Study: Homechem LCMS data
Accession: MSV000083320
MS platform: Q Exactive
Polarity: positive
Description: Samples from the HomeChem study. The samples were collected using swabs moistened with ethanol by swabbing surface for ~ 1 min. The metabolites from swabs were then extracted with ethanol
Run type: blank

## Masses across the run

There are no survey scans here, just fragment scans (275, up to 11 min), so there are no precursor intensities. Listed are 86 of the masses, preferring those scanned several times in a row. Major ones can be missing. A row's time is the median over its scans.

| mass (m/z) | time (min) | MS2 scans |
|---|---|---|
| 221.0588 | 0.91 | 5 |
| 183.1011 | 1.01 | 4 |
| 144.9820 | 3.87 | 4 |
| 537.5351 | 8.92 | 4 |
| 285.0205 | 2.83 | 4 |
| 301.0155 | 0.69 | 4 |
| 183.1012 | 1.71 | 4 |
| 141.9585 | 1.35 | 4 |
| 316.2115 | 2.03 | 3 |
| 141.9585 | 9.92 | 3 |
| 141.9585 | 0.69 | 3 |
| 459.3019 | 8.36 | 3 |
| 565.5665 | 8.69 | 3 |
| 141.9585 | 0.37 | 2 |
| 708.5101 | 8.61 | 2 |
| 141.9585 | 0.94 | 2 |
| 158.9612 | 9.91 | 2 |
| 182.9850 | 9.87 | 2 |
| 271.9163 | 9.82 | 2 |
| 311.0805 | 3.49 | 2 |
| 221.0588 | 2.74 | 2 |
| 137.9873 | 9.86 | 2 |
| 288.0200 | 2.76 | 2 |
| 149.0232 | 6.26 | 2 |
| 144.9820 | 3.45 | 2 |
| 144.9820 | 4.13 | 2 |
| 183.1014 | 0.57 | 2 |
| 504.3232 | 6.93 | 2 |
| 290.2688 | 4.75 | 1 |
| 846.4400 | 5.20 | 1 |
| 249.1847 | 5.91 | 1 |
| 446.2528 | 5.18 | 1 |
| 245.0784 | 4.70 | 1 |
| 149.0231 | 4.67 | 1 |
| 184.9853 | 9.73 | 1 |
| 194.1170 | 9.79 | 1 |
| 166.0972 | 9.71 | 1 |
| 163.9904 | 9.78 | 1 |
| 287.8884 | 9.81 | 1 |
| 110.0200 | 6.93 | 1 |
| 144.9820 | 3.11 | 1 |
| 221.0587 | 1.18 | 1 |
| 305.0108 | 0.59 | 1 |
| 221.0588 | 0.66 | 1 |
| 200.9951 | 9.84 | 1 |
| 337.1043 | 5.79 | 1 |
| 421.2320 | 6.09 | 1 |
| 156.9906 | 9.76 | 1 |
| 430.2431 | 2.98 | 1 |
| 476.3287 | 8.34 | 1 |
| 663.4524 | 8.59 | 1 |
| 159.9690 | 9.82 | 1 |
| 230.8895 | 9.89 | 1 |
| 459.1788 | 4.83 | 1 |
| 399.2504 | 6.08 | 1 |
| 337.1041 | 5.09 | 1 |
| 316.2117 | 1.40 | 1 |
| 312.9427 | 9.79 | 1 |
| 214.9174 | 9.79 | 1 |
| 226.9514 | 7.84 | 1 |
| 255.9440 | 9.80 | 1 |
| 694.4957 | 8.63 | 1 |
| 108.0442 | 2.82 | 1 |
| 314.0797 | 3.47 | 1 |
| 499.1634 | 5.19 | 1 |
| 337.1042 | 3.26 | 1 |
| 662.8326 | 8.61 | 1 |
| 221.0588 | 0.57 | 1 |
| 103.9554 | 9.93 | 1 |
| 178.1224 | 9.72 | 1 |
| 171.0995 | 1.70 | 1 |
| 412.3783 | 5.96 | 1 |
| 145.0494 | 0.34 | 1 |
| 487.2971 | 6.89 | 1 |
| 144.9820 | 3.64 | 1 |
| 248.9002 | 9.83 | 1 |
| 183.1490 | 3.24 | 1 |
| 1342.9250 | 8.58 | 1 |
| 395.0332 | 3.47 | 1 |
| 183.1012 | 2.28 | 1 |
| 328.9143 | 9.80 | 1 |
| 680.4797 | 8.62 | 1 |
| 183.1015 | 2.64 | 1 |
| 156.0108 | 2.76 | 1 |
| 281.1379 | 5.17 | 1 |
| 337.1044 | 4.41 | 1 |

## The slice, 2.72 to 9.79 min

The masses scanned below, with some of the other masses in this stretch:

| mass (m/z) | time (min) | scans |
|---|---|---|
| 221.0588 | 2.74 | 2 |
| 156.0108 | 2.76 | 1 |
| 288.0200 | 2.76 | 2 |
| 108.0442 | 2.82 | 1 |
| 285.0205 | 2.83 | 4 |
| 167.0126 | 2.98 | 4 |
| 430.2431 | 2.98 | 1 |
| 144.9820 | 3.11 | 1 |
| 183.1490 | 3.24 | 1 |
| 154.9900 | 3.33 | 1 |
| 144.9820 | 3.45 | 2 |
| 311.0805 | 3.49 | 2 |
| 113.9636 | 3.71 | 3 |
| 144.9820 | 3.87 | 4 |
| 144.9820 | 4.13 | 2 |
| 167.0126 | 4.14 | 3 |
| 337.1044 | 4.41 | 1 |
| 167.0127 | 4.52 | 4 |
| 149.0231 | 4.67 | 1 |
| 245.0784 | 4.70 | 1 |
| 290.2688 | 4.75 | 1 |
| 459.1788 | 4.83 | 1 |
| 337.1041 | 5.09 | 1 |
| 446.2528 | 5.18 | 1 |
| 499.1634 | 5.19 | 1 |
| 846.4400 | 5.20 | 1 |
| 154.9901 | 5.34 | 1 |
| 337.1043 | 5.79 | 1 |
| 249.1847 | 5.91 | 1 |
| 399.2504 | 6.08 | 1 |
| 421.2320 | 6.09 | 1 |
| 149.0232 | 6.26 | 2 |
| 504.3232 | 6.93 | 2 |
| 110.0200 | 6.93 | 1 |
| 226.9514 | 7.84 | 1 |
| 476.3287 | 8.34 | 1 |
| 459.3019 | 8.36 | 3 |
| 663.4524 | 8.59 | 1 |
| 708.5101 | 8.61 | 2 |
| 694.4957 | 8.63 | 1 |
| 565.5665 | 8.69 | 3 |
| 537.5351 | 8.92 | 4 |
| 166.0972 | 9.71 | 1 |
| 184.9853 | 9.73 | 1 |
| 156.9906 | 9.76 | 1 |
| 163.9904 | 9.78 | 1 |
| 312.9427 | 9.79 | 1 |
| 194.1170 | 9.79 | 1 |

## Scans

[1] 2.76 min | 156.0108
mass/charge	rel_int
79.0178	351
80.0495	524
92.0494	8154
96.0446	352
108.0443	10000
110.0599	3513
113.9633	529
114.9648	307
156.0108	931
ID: Likely Sulfanilic acid, Nc1ccc(S(=O)(=O)O)cc1 (C6H7NO3S, [M+H-H2O]+). Estimated probability 0.85.
Ranked candidates for C6H7NO3S [M+H-H2O]+: Sulfanilic acid, Nc1ccc(S(=O)(=O)O)cc1, p=85%; none of these, p=15%
Assigned peaks: 80.0495 = C5H6N+ (loss of CO2S); 92.0494 = C6H6N+ (*c1ccc(N)cc1); 108.0443 = C6H6NO+ (loss of OS); 156.0108 = C6H6NO2S+ precursor

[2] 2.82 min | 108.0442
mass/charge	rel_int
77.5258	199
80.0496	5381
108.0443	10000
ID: Ion C6H6NO+, likely [M+H]+ of C6H5NO; structure open. A better scan would help confirm this. Estimated probability 0.90.
Ranked candidates for C6H5NO [M+H]+: Pyridine-3-carbaldehyde, O=Cc1cccnc1, p=13%; Pyridine-2-carbaldehyde, O=Cc1ccccn1, p=3%; none of these, p=84%
Assigned peaks: 80.0496 = C5H6N+ (loss of CO); 108.0443 = C6H6NO+ precursor

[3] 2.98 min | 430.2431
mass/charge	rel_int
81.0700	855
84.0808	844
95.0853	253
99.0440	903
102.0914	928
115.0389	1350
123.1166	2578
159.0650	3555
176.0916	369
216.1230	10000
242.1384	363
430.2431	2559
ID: Likely COC(=O)CCC(=O)OCCN1C(C)(C)CC(OC(=O)CCC(=O)OC)CC1(C)C (C21H35NO8, [M+H]+). Estimated probability 0.78. Likely class: Carboxylic acids and derivatives.
Ranked candidates for C21H35NO8 [M+H]+: COC(=O)CCC(=O)OCCN1C(C)(C)CC(OC(=O)CCC(=O)OC)CC1(C)C, p=78%; none of these, p=22%
Assigned peaks: 81.0700 = C6H9+; 84.0808 = C5H10N+ tetrahydropyridinium (piperidine type); 99.0440 = C5H7O2+; 102.0914 = C5H12NO+; 115.0389 = C5H7O3+ (*C(=O)CCC(=O)OC); 123.1166 = C9H15+; 159.0650 = C7H11O4+ (*CCOC(=O)CCC(=O)OC); 216.1230 = C10H18NO4+; 430.2431 = C21H36NO8+ precursor

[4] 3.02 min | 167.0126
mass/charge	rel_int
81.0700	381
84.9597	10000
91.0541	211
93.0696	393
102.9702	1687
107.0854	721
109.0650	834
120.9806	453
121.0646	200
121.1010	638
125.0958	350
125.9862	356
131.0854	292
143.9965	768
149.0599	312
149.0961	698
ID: Probably not a sample metabolite as such: calcium adduct ion, CaC5H7N2O2+. Estimated probability 0.54.

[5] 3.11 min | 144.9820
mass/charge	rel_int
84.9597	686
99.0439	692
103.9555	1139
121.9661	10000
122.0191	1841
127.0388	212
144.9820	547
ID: Reads as inorganic or metal-containing ion. Estimated probability 0.80.

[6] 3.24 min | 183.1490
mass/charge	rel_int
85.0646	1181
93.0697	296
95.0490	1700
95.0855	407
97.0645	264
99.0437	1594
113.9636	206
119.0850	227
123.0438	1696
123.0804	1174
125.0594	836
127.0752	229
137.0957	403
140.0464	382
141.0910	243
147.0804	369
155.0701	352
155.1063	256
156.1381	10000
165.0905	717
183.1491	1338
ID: Ion C10H19N2O+, likely [M+H]+ of C10H18N2O; structure open. Estimated probability 0.84.
Assigned peaks: 85.0646 = C5H9O+ (loss of C5H10N2); 95.0490 = C6H7O+ (loss of C4H12N2); 95.0855 = C7H11+ (loss of C3H8N2O); 123.0804 = C8H11O+ (loss of C2H8N2); 137.0957 = C9H13O+ (loss of CH6N2); 156.1381 = C9H18NO+ (loss of HCN); 183.1491 = C10H19N2O+ precursor

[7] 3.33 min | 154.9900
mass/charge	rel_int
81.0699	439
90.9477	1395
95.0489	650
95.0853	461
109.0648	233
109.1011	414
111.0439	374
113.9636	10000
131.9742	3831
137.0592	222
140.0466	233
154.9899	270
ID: Probably not a sample metabolite as such: iron adduct ion, FeC4H7N2O+. Estimated probability 0.92.

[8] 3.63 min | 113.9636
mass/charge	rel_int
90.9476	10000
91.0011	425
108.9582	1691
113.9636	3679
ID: Reads as inorganic or metal-containing ion. Estimated probability 0.80.

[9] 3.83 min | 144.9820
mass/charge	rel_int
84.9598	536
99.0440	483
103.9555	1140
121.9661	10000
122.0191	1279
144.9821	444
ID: Reads as inorganic or metal-containing ion. Estimated probability 0.80.

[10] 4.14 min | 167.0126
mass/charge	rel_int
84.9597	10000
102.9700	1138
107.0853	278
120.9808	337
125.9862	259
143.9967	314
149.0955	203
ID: Probably not a sample metabolite as such: calcium adduct ion, CaC5H7N2O2+. Estimated probability 0.89.

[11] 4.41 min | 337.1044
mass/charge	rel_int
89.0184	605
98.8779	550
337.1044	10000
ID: Best ion formula, uncertain: C16H13N6O3+. A better scan would help confirm this.

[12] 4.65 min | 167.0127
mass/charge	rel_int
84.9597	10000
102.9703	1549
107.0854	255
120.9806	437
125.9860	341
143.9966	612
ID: Probably not a sample metabolite as such: calcium adduct ion, CaC5H7N2O2+. Estimated probability 0.89.

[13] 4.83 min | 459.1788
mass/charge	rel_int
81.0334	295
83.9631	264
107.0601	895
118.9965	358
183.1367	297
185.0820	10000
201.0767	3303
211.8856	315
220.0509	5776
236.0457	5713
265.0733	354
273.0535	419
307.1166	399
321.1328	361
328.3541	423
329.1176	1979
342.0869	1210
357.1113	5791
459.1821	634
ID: By mass alone: 107.0601 C6H7N2+. Tentative formulas, best first: C19H28N6NaO4S+ 0.50. The first would be C19H28N6O4S as [M+Na]+. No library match.

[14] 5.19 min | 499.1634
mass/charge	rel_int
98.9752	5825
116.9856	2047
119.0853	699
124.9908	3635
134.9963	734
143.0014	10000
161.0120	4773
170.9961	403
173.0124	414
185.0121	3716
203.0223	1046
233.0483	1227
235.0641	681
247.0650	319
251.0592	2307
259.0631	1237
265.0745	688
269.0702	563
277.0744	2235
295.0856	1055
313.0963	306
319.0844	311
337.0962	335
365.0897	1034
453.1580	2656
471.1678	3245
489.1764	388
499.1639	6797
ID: Mass differences fit CO to 471.1678, CH2O2 to 453.1580. By mass alone: 119.0853 C9H11+. Tentative formulas, best first: C23H33O8P2+ 0.11. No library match.

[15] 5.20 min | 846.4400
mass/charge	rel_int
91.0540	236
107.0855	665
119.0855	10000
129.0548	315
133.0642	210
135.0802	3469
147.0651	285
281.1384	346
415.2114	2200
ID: By mass alone: 119.0855 C9H11+, 107.0855 C8H11+. No formula scored well. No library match.

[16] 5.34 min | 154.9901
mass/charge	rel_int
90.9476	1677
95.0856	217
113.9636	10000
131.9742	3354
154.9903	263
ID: Reads as inorganic or metal-containing ion. Estimated probability 0.80.

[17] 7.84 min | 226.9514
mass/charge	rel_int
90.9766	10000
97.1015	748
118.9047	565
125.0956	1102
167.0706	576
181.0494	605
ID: Reads as salt cluster ion. Estimated probability 0.97.

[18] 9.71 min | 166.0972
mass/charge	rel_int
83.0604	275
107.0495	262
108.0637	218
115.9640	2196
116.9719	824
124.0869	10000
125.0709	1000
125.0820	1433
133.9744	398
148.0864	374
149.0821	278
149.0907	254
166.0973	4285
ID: Ion C8H12N3O+, likely [M+H]+ of C8H11N3O; structure open. A better scan would help confirm this. Estimated probability 0.83.
Ranked candidates for C8H11N3O [M+H]+: N-(2,5-dimethylpyrimidin-4-yl)acetamide, CC(=O)Nc1nc(C)ncc1C (in silico), p=8%; CC(=O)Nc1cnc(C)nc1C (in silico), p=4%; CC(=O)Nc1nc(C)cnc1C (in silico), p=3%; none of these, p=85%
Assigned peaks: 124.0869 = C6H10N3+ (loss of C2H2O); 125.0709 = C6H9N2O+ (loss of C2H3N); 166.0973 = C8H12N3O+ precursor

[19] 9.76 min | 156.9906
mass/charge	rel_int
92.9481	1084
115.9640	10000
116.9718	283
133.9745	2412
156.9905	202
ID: Reads as inorganic or metal-containing ion. A better scan would help confirm this. Estimated probability 0.72.

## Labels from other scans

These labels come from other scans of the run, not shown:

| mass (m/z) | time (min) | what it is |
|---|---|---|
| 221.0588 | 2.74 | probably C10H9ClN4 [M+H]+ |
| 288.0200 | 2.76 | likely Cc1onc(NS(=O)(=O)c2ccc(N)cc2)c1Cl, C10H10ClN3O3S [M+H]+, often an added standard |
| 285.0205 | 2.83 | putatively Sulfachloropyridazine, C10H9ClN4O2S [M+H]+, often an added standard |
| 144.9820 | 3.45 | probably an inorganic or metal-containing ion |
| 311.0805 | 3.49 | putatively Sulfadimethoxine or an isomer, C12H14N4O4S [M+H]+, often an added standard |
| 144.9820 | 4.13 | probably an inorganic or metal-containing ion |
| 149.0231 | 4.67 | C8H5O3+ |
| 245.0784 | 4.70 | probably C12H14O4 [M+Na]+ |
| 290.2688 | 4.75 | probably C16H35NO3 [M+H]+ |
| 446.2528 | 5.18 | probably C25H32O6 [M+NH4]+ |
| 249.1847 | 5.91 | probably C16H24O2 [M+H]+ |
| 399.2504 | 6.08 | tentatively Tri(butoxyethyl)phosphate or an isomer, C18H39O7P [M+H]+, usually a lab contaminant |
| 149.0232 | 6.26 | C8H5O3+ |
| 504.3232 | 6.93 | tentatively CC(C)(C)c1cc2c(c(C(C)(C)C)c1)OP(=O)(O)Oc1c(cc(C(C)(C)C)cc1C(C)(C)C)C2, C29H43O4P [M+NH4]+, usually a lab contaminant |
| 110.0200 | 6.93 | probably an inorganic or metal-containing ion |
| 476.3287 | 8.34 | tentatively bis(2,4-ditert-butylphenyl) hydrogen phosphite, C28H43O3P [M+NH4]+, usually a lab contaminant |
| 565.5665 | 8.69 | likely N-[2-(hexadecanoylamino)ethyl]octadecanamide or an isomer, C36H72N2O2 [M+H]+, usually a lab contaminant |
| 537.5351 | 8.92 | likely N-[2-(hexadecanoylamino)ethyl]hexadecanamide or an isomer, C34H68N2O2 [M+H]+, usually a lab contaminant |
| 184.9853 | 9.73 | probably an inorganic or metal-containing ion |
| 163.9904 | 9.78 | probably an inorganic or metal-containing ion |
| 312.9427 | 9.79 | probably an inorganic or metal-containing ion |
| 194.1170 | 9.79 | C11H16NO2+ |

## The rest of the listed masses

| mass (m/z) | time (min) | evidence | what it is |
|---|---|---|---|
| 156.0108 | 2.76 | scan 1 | likely Sulfanilic acid, C6H7NO3S [M+H-H2O]+, usually a lab contaminant |
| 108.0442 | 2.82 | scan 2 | probably C6H5NO [M+H]+ |
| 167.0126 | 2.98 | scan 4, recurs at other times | probably a calcium adduct ion (perhaps background, or a peak's tail) |
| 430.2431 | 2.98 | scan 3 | likely COC(=O)CCC(=O)OCCN1C(C)(C)CC(OC(=O)CCC(=O)OC)CC1(C)C, C21H35NO8 [M+H]+, usually a lab contaminant |
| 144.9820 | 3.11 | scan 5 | probably an inorganic or metal-containing ion |
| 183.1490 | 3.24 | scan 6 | probably C10H18N2O [M+H]+ |
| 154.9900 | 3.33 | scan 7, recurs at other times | probably an iron adduct ion (perhaps background, or a peak's tail) |
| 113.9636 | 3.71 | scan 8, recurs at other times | probably an inorganic or metal-containing ion (perhaps background, or a peak's tail) |
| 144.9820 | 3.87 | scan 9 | probably an inorganic or metal-containing ion |
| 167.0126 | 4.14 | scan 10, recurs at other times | probably a calcium adduct ion (perhaps background, or a peak's tail) |
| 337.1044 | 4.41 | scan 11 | tentatively C16H13N6O3+ |
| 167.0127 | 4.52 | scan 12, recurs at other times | probably a calcium adduct ion (perhaps background, or a peak's tail) |
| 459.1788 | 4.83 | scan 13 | not assigned |
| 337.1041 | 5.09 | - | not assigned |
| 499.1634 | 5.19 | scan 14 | not assigned |
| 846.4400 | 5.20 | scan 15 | not assigned |
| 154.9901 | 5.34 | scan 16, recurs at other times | probably an inorganic or metal-containing ion (perhaps background, or a peak's tail) |
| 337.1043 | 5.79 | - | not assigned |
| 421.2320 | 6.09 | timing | probably [M+Na]+ of the molecule that gives 399.2504 (tentatively Tri(butoxyethyl)phosphate or an isomer), usually a lab contaminant |
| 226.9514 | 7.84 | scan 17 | probably a salt cluster ion |
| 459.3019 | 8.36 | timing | probably [M+H]+ of the molecule that gives 476.3287 (C28H43O3P), usually a lab contaminant |
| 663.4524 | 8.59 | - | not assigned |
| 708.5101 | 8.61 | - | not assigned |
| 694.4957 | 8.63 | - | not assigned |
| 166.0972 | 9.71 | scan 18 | probably C8H11N3O [M+H]+ |
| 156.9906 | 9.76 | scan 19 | probably an inorganic or metal-containing ion |

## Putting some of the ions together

- At 6.08 min, 2 masses probably come from one molecule, tentatively Tri(butoxyethyl)phosphate or an isomer (C18H39O7P), usually a lab contaminant: 399.2504 [M+H]+ and 421.2320 [M+Na]+.
- At 8.34 min, 2 masses probably come from one molecule, tentatively bis(2,4-ditert-butylphenyl) hydrogen phosphite (C28H43O3P), usually a lab contaminant: 476.3287 [M+NH4]+ and 459.3019 [M+H]+.